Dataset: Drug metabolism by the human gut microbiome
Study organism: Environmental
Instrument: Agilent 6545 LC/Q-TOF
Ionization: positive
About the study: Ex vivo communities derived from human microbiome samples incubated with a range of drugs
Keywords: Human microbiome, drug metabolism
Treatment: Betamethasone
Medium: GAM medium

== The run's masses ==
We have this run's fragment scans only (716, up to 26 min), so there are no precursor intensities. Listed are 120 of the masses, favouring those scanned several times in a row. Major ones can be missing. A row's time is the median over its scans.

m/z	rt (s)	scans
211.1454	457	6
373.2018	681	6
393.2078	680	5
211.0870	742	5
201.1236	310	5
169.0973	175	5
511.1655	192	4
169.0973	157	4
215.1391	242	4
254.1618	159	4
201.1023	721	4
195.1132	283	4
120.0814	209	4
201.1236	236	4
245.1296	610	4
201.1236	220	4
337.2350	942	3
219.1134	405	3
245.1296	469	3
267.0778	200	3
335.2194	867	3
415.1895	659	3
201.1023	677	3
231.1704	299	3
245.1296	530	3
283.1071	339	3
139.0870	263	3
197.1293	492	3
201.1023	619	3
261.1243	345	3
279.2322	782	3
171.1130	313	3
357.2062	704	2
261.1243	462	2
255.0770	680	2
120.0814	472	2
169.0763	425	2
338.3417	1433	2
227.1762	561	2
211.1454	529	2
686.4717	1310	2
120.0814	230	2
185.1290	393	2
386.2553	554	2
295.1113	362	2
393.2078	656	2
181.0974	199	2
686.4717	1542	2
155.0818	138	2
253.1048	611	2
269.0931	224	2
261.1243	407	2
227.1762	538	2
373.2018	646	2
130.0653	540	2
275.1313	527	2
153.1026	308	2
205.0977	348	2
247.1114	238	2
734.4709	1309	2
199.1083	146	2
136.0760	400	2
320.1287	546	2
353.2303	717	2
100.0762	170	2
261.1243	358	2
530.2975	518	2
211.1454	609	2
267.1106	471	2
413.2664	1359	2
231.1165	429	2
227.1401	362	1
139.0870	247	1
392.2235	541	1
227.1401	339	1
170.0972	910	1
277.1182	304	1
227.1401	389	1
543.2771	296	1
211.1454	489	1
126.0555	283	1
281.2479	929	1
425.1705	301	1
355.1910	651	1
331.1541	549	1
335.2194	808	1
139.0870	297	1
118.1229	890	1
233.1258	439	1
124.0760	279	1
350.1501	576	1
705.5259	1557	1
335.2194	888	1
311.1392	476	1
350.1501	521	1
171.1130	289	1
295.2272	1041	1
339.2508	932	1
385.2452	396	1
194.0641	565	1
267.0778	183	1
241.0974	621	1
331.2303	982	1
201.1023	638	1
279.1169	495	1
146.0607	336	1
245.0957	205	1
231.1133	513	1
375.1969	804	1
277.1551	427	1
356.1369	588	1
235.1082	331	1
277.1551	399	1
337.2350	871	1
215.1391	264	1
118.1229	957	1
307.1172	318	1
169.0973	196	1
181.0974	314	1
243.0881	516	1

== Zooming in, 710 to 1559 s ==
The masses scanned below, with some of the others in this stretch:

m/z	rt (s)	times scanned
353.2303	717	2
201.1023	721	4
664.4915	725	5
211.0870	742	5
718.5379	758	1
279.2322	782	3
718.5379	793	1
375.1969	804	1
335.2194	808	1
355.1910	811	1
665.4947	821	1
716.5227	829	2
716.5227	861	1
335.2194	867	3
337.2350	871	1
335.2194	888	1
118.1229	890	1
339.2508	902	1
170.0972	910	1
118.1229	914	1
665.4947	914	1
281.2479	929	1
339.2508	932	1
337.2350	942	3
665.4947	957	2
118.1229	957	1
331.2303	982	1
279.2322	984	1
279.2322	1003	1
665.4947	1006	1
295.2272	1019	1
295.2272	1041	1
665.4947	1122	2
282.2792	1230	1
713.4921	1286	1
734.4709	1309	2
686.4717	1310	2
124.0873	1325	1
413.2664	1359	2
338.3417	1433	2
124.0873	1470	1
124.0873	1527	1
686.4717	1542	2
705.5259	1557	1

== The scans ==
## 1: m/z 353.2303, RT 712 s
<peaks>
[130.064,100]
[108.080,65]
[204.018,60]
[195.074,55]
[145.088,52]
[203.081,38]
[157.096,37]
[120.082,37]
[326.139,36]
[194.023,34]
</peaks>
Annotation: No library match. No formula scored well.

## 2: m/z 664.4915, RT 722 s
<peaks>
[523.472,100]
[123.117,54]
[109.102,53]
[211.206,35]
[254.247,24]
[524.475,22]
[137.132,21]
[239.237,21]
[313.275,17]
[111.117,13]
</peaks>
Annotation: Lipid: PE 30:0 (C35H70NO8P, [M+H]+). Only the total of carbons and double bonds is known.
Assigned peaks:
- 109.102 C8H13+
- 111.117 C8H15+
- 123.117 C9H15+
- 137.132 C10H17+
- 211.206 C14H27O+
- 239.237 C16H31O+
- 254.247 C16H32NO+
- 313.275 C19H37O3+
- 523.472 C33H63O4+ (C2H8NO4P lost)

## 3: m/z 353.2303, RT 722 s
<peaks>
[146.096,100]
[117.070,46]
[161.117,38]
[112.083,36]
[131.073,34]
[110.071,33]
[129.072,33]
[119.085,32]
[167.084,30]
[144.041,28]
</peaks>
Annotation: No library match. No formula scored well. By mass alone: 161.117 C8H17O3+, 146.096 C10H12N+, 117.070 C9H9+, 110.071 C5H8N3+. Commonly read as 110.071 (histidine immonium), though other structures fit.

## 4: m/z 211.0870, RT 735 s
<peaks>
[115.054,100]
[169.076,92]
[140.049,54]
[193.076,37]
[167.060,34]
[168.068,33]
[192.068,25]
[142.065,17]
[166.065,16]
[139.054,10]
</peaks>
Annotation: [M+H]+ of C13H10N2O; a weak lead is 1-acetyl beta carboline, CC(=O)c1nccc2c1[nH]c1ccccc12 or something close to it.
Ranked candidates for C13H10N2O [M+H]+:
- 1-acetyl beta carboline, CC(=O)c1nccc2c1[nH]c1ccccc12 (48%)
- 1-(1H-perimidin-2-yl)ethanone, CC(=O)C1=Nc2cccc3cccc(c23)N1 (6%)
- 1-(9H-pyrido[3,4-b]indol-4-yl)ethanone, CC(=O)c1cncc2[nH]c3ccccc3c12 (3%)
- other (43%)
Assigned peaks:
- 115.054 C9H7+ (C4H4N2O lost)
- 139.054 C11H7+ (C2H4N2O lost)
- 140.049 C10H6N+ (C3H5NO lost)
- 142.065 C10H8N+ (C3H3NO lost)
- 166.065 C12H8N+ (CH3NO lost)
- 167.060 C11H7N2+ (C2H4O lost)
- 168.068 C11H8N2+•
- 169.076 C11H9N2+ (C2H2O lost)
- 192.068 C13H8N2+•
- 193.076 C13H9N2+ (H2O lost)

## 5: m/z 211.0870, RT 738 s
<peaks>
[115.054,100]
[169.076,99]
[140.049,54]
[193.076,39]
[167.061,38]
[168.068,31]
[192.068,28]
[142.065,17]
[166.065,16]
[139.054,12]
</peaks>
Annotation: [M+H]+ of C13H10N2O; a weak lead is 1-acetyl beta carboline, CC(=O)c1nccc2c1[nH]c1ccccc12 or something close to it.
Ranked candidates for C13H10N2O [M+H]+:
- 1-acetyl beta carboline, CC(=O)c1nccc2c1[nH]c1ccccc12 (48%)
- 1-(1H-perimidin-2-yl)ethanone, CC(=O)C1=Nc2cccc3cccc(c23)N1 (6%)
- 1-(9H-pyrido[3,4-b]indol-4-yl)ethanone, CC(=O)c1cncc2[nH]c3ccccc3c12 (3%)
- other (43%)
Assigned peaks:
- 115.054 C9H7+ (C4H4N2O lost)
- 139.054 C11H7+ (C2H4N2O lost)
- 140.049 C10H6N+ (C3H5NO lost)
- 142.065 C10H8N+ (C3H3NO lost)
- 166.065 C12H8N+ (CH3NO lost)
- 167.061 C11H7N2+ (C2H4O lost)
- 168.068 C11H8N2+•
- 169.076 C11H9N2+ (C2H2O lost)
- 192.068 C13H8N2+•
- 193.076 C13H9N2+ (H2O lost)

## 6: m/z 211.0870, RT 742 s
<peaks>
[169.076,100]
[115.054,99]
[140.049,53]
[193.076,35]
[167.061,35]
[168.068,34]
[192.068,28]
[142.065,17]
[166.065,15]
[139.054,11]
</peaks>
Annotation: [M+H]+ of C13H10N2O; a weak lead is 1-acetyl beta carboline, CC(=O)c1nccc2c1[nH]c1ccccc12 or something close to it.
Ranked candidates for C13H10N2O [M+H]+:
- 1-acetyl beta carboline, CC(=O)c1nccc2c1[nH]c1ccccc12 (48%)
- 1-(1H-perimidin-2-yl)ethanone, CC(=O)C1=Nc2cccc3cccc(c23)N1 (6%)
- 1-(9H-pyrido[3,4-b]indol-4-yl)ethanone, CC(=O)c1cncc2[nH]c3ccccc3c12 (3%)
- other (43%)
Assigned peaks:
- 115.054 C9H7+ (C4H4N2O lost)
- 139.054 C11H7+ (C2H4N2O lost)
- 140.049 C10H6N+ (C3H5NO lost)
- 142.065 C10H8N+ (C3H3NO lost)
- 166.065 C12H8N+ (CH3NO lost)
- 167.061 C11H7N2+ (C2H4O lost)
- 168.068 C11H8N2+•
- 169.076 C11H9N2+ (C2H2O lost)
- 192.068 C13H8N2+•
- 193.076 C13H9N2+ (H2O lost)

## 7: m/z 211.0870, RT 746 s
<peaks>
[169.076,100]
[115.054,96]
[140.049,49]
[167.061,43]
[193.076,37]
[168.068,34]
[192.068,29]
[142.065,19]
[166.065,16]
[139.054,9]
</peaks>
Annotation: [M+H]+ of C13H10N2O; a weak lead is 1-acetyl beta carboline, CC(=O)c1nccc2c1[nH]c1ccccc12 or something close to it.
Ranked candidates for C13H10N2O [M+H]+:
- 1-acetyl beta carboline, CC(=O)c1nccc2c1[nH]c1ccccc12 (48%)
- 1-(1H-perimidin-2-yl)ethanone, CC(=O)C1=Nc2cccc3cccc(c23)N1 (6%)
- 1-(9H-pyrido[3,4-b]indol-4-yl)ethanone, CC(=O)c1cncc2[nH]c3ccccc3c12 (3%)
- other (43%)
Assigned peaks:
- 115.054 C9H7+ (C4H4N2O lost)
- 139.054 C11H7+ (C2H4N2O lost)
- 140.049 C10H6N+ (C3H5NO lost)
- 142.065 C10H8N+ (C3H3NO lost)
- 166.065 C12H8N+ (CH3NO lost)
- 167.061 C11H7N2+ (C2H4O lost)
- 168.068 C11H8N2+•
- 169.076 C11H9N2+ (C2H2O lost)
- 192.068 C13H8N2+•
- 193.076 C13H9N2+ (H2O lost)

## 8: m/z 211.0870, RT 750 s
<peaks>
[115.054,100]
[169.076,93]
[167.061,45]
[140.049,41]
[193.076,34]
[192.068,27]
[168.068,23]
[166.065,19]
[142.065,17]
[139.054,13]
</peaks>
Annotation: [M+H]+ of C13H10N2O; a weak lead is 1-acetyl beta carboline, CC(=O)c1nccc2c1[nH]c1ccccc12 or something close to it.
Ranked candidates for C13H10N2O [M+H]+:
- 1-acetyl beta carboline, CC(=O)c1nccc2c1[nH]c1ccccc12 (48%)
- 1-(1H-perimidin-2-yl)ethanone, CC(=O)C1=Nc2cccc3cccc(c23)N1 (6%)
- 1-(9H-pyrido[3,4-b]indol-4-yl)ethanone, CC(=O)c1cncc2[nH]c3ccccc3c12 (3%)
- other (43%)
Assigned peaks:
- 115.054 C9H7+ (C4H4N2O lost)
- 139.054 C11H7+ (C2H4N2O lost)
- 140.049 C10H6N+ (C3H5NO lost)
- 142.065 C10H8N+ (C3H3NO lost)
- 166.065 C12H8N+ (CH3NO lost)
- 167.061 C11H7N2+ (C2H4O lost)
- 168.068 C11H8N2+•
- 169.076 C11H9N2+ (C2H2O lost)
- 192.068 C13H8N2+•
- 193.076 C13H9N2+ (H2O lost)

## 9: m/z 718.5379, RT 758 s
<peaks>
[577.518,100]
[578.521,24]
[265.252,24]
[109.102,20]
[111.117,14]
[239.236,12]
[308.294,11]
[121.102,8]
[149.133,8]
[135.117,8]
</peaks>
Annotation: Lipid: PE 34:1 (C39H76NO8P, [M+H]+).
Assigned peaks:
- 109.102 C8H13+
- 111.117 C8H15+
- 121.102 C9H13+
- 135.117 C10H15+
- 149.133 C11H17+
- 239.236 C16H31O+
- 265.252 C18H33O+
- 577.518 C37H69O4+ (C2H8NO4P lost)

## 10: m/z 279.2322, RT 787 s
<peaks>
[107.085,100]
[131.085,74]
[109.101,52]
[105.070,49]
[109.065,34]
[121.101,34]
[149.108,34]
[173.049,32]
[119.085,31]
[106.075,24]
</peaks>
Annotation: Likely formula C18H30O2 ([M+H]+, ion C18H31O2+).
Assigned peaks:
- 105.070 C8H9+ (C10H22O2 lost)
- 107.085 C8H11+ (C10H20O2 lost)
- 109.065 C7H9O+ (C11H22O lost)
- 109.101 C8H13+ (C10H18O2 lost)
- 119.085 C9H11+ (C9H20O2 lost)
- 121.101 C9H13+ (C9H18O2 lost)
- 131.085 C10H11+

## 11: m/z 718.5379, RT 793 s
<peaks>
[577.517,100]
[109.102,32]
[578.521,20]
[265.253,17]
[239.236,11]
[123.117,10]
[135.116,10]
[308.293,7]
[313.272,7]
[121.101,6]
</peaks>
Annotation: Lipid: PE 34:1 (C39H76NO8P, [M+H]+).
Assigned peaks:
- 109.102 C8H13+
- 121.101 C9H13+
- 123.117 C9H15+
- 135.116 C10H15+
- 239.236 C16H31O+
- 265.253 C18H33O+
- 577.517 C37H69O4+ (C2H8NO4P lost)

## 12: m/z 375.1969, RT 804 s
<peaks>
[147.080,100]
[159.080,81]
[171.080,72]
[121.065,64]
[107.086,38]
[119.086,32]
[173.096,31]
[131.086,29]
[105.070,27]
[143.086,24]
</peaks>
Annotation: Likely formula C22H27FO4 ([M+H]+, ion C22H28FO4+). Class: Steroids and steroid derivatives.
Assigned peaks:
- 105.070 C8H9+
- 119.086 C9H11+
- 121.065 C8H9O+
- 143.086 C11H11+
- 147.080 C10H11O+
- 159.080 C11H11O+
- 171.080 C12H11O+
- 173.096 C12H13O+

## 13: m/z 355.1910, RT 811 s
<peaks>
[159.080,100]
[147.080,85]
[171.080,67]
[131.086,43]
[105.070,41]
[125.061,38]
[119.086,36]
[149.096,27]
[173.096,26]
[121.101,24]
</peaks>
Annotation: Likely formula C22H26O4 ([M+H]+, ion C22H27O4+).
Ranked candidates:
- meprednisone, CC1CC2C3CCC4=CC(=O)C=CC4(C)C3C(=O)CC2(C)C1(O)C(=O)CO as [M+H-H2O]+ (11%)
- Prednylidene, C=C1CC2C3CCC4=CC(=O)C=CC4(C)C3C(O)CC2(C)C1(O)C(=O)CO as [M+H-H2O]+ (7%)
- CC1CC2C3CCC4=CC(=O)C=CC4(C)C34OC4CC2(C)C12OCC2=O as [M+H]+ (4%)
- other (78%)
Assigned peaks:
- 105.070 C8H9+
- 119.086 C9H11+
- 121.101 C9H13+
- 125.061 C7H9O2+
- 131.086 C10H11+
- 147.080 C10H11O+
- 149.096 C10H13O+
- 159.080 C11H11O+ (C11H16O3 lost)
- 171.080 C12H11O+ (C10H16O3 lost)
- 173.096 C12H13O+ (C10H14O3 lost)

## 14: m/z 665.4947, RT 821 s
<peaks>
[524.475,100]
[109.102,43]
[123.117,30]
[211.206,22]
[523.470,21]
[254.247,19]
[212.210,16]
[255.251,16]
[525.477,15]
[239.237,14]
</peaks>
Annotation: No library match. No formula scored well. Mass differences fit C2H8NO4P to 524.475. By mass alone: 123.117 C9H15+, 109.102 C8H13+.

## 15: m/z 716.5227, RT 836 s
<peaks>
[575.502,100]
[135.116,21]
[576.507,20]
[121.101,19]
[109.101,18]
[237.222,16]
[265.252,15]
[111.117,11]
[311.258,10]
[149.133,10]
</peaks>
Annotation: Level 3: PE 34:2 | C39H74NO8P | [M+H]+.
Assigned peaks:
- 109.101 C8H13+
- 111.117 C8H15+
- 121.101 C9H13+
- 135.116 C10H15+
- 149.133 C11H17+
- 237.222 C16H29O+
- 265.252 C18H33O+
- 311.258 C19H35O3+
- 575.502 C37H67O4+ (C2H8NO4P lost)

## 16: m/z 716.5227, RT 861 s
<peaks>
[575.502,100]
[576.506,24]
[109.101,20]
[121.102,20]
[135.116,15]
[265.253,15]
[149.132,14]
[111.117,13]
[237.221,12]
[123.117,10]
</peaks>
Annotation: Lipid: PE 34:2 (C39H74NO8P, [M+H]+).
Assigned peaks:
- 109.101 C8H13+
- 111.117 C8H15+
- 121.102 C9H13+
- 123.117 C9H15+
- 135.116 C10H15+
- 149.132 C11H17+
- 237.221 C16H29O+
- 265.253 C18H33O+
- 575.502 C37H67O4+ (C2H8NO4P lost)

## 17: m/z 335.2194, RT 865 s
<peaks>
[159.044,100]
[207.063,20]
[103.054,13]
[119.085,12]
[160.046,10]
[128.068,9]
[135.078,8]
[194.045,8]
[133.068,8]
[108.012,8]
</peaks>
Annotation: Ion formula probably C18H32NaO4+.

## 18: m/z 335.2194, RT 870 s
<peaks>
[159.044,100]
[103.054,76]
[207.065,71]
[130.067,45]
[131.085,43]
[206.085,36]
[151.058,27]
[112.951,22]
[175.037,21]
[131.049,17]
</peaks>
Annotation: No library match. No formula scored well. By mass alone: 131.085 C10H11+, 103.054 C8H7+.

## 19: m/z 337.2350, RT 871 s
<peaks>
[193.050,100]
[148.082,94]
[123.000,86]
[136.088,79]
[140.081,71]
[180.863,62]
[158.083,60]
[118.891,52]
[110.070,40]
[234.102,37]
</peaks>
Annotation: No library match. No formula scored well.

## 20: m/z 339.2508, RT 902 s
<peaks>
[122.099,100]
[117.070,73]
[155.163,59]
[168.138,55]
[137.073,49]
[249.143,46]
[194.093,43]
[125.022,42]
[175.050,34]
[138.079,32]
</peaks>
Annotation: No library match. No formula scored well. By mass alone: 117.070 C9H9+.

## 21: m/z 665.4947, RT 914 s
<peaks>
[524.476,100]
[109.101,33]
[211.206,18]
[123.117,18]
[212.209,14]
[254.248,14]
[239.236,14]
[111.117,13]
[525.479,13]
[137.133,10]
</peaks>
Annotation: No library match. No formula scored well. Mass differences fit C2H8NO4P to 524.476. By mass alone: 137.133 C10H17+, 123.117 C9H15+, 111.117 C8H15+, 109.101 C8H13+.

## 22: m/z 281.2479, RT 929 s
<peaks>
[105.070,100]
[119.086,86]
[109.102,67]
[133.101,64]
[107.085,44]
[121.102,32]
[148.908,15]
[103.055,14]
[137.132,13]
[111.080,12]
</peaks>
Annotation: Likely formula C18H32O2 ([M+H]+, ion C18H33O2+).
Assigned peaks:
- 103.055 C8H7+
- 105.070 C8H9+
- 107.085 C8H11+ (C10H22O2 lost)
- 109.102 C8H13+ (C10H20O2 lost)
- 111.080 C7H11O+ (C11H22O lost)
- 119.086 C9H11+
- 121.102 C9H13+ (C9H20O2 lost)
- 133.101 C10H13+
- 137.132 C10H17+ (C8H16O2 lost)

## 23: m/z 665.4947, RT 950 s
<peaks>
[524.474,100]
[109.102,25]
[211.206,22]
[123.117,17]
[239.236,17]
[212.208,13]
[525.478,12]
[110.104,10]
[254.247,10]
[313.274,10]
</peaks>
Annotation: Composition C35H71NO8P+; not identified further. The selected precursor is its M+1 isotope peak.

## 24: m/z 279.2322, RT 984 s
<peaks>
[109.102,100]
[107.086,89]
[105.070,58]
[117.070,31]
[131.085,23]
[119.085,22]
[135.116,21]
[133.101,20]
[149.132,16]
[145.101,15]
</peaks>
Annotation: Composition C18H31O2+; not identified further.
Assigned peaks:
- 105.070 C8H9+ (C10H22O2 lost)
- 107.086 C8H11+ (C10H20O2 lost)
- 109.102 C8H13+ (C10H18O2 lost)
- 117.070 C9H9+
- 119.085 C9H11+ (C9H20O2 lost)
- 131.085 C10H11+
- 133.101 C10H13+ (C8H18O2 lost)
- 135.116 C10H15+ (C8H16O2 lost)
- 145.101 C11H13+
- 149.132 C11H17+ (C7H14O2 lost)

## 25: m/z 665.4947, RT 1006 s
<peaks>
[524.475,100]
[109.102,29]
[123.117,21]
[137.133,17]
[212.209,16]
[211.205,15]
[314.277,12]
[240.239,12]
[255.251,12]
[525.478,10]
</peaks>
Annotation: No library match. No formula scored well. Mass differences fit C2H8NO4P to 524.475. By mass alone: 137.133 C10H17+, 123.117 C9H15+, 109.102 C8H13+.

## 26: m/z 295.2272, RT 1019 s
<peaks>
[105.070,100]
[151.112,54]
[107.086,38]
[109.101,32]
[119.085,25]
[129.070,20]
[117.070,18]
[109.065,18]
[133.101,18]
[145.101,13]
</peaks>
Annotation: Likely formula C18H30O3 ([M+H]+, ion C18H31O3+).
Assigned peaks:
- 105.070 C8H9+ (C10H22O3 lost)
- 107.086 C8H11+ (C10H20O3 lost)
- 109.065 C7H9O+ (C11H22O2 lost)
- 109.101 C8H13+ (C10H18O3 lost)
- 117.070 C9H9+
- 119.085 C9H11+ (C9H20O3 lost)
- 129.070 C10H9+
- 133.101 C10H13+ (C8H18O3 lost)
- 145.101 C11H13+
- 151.112 C10H15O+ (C8H16O2 lost)

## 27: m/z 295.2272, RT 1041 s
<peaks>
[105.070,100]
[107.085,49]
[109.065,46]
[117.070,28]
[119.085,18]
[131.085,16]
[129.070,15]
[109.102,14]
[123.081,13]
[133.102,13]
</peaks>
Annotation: Likely formula C18H30O3 ([M+H]+, ion C18H31O3+).
Assigned peaks:
- 105.070 C8H9+ (C10H22O3 lost)
- 107.085 C8H11+ (C10H20O3 lost)
- 109.065 C7H9O+ (C11H22O2 lost)
- 109.102 C8H13+ (C10H18O3 lost)
- 117.070 C9H9+
- 119.085 C9H11+ (C9H20O3 lost)
- 123.081 C8H11O+ (C10H20O2 lost)
- 129.070 C10H9+
- 131.085 C10H11+
- 133.102 C10H13+ (C8H18O3 lost)

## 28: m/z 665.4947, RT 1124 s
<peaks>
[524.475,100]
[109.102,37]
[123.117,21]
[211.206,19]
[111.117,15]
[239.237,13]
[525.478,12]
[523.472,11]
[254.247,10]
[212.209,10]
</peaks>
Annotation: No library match. No formula scored well. Mass differences fit C2H8NO4P to 524.475. By mass alone: 123.117 C9H15+, 111.117 C8H15+, 109.102 C8H13+.

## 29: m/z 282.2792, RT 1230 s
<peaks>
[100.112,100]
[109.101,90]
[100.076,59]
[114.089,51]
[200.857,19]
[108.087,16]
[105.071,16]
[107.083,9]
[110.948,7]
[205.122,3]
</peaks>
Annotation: Composition C18H36NO+; not identified further.
Assigned peaks:
- 100.076 C5H10NO+ (C13H26 lost)
- 100.112 C6H14N+ (C12H22O lost)
- 109.101 C8H13+ (C10H23NO lost)

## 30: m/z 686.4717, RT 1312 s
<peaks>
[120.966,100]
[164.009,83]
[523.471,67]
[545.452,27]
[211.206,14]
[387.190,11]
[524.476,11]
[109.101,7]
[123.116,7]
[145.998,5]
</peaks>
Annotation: Composition C35H70NNaO8P+; not identified further. Class: Glycerophospholipids.
Assigned peaks:
- 109.101 C8H13+
- 123.116 C9H15+
- 145.998 C2H6NNaO3P+
- 164.009 C2H8NNaO4P+
- 211.206 C14H27O+
- 387.190 C17H33NaO6P+

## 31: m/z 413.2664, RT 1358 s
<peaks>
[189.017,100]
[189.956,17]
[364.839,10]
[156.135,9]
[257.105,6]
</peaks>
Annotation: [M+Na]+ of C24H38O4; a weak lead is Dioctyl Phthalate, CCCCCCCCOC(=O)c1ccccc1C(=O)OCCCCCCCC or something close to it. Class: Benzene and substituted derivatives. A better scan would help confirm this.
Assigned peaks:
- 189.017 C8H6NaO4+

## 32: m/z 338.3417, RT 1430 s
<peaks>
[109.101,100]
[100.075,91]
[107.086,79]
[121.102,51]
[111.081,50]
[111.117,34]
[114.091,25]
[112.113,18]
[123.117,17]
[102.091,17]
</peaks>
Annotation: Likely formula C22H43NO ([M+H]+, ion C22H44NO+). Class: Fatty Acyls.
Assigned peaks:
- 100.075 C5H10NO+
- 102.091 C5H12NO+
- 107.086 C8H11+
- 109.101 C8H13+
- 111.081 C7H11O+
- 111.117 C8H15+
- 112.113 C7H14N+
- 114.091 C6H12NO+
- 121.102 C9H13+
- 123.117 C9H15+

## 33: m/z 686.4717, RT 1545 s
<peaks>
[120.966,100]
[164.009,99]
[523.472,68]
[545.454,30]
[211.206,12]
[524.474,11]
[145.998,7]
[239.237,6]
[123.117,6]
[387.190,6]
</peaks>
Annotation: Composition C35H70NNaO8P+; not identified further. Class: Glycerophospholipids.
Assigned peaks:
- 123.117 C9H15+
- 145.998 C2H6NNaO3P+
- 164.009 C2H8NNaO4P+
- 211.206 C14H27O+
- 239.237 C16H31O+
- 387.190 C17H33NaO6P+
- 545.454 C33H62NaO4+ (C2H8NO4P lost)

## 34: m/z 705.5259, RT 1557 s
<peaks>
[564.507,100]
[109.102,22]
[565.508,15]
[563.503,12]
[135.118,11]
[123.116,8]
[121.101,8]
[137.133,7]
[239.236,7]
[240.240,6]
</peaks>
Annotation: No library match. No formula scored well. Mass differences fit C2H8NO4P to 564.507. By mass alone: 137.133 C10H17+, 123.116 C9H15+, 121.101 C9H13+, 109.102 C8H13+.

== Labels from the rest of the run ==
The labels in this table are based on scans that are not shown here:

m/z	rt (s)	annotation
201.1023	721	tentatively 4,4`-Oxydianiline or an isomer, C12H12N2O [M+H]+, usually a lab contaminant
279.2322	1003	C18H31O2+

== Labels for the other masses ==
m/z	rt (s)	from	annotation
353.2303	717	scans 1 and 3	unassigned
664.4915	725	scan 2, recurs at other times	PE 30:0, C35H70NO8P [M+H]+ (perhaps background, or a peak's tail)
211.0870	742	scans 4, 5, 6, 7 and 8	tentatively 1-acetyl beta carboline or an isomer, C13H10N2O [M+H]+
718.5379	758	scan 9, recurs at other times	PE 34:1, C39H76NO8P [M+H]+ (perhaps background, or a peak's tail)
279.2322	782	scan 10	probably C18H30O2 [M+H]+
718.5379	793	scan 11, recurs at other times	PE 34:1, C39H76NO8P [M+H]+ (perhaps background, or a peak's tail)
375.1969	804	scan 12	probably C22H27FO4 [M+H]+
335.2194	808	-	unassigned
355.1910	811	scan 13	probably C22H26O4 [M+H]+
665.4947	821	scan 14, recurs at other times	unassigned (perhaps background, or a peak's tail)
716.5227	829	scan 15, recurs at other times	PE 34:2, C39H74NO8P [M+H]+ (perhaps background, or a peak's tail)
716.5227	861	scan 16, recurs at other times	PE 34:2, C39H74NO8P [M+H]+ (perhaps background, or a peak's tail)
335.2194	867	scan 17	tentatively C18H32NaO4+
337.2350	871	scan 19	unassigned
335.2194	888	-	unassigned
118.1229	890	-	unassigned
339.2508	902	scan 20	unassigned
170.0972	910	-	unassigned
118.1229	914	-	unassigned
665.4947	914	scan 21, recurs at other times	unassigned (perhaps background, or a peak's tail)
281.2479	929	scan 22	probably C18H32O2 [M+H]+
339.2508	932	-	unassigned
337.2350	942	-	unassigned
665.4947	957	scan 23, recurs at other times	perhaps an isotope peak of C35H71NO8P+ (perhaps background, or a peak's tail)
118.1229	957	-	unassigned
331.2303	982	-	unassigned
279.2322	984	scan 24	C18H31O2+
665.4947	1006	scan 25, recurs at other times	unassigned (perhaps background, or a peak's tail)
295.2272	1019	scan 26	probably C18H30O3 [M+H]+
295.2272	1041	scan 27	probably C18H30O3 [M+H]+
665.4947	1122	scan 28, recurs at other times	unassigned (perhaps background, or a peak's tail)
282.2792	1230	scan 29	C18H36NO+
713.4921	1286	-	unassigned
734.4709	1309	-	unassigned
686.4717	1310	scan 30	C35H70NNaO8P+
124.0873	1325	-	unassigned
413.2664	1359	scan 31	tentatively Dioctyl Phthalate or an isomer, C24H38O4 [M+Na]+, usually a lab contaminant
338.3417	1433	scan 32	probably C22H43NO [M+H]+
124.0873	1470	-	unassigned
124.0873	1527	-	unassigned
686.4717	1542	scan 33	C35H70NNaO8P+
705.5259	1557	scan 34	unassigned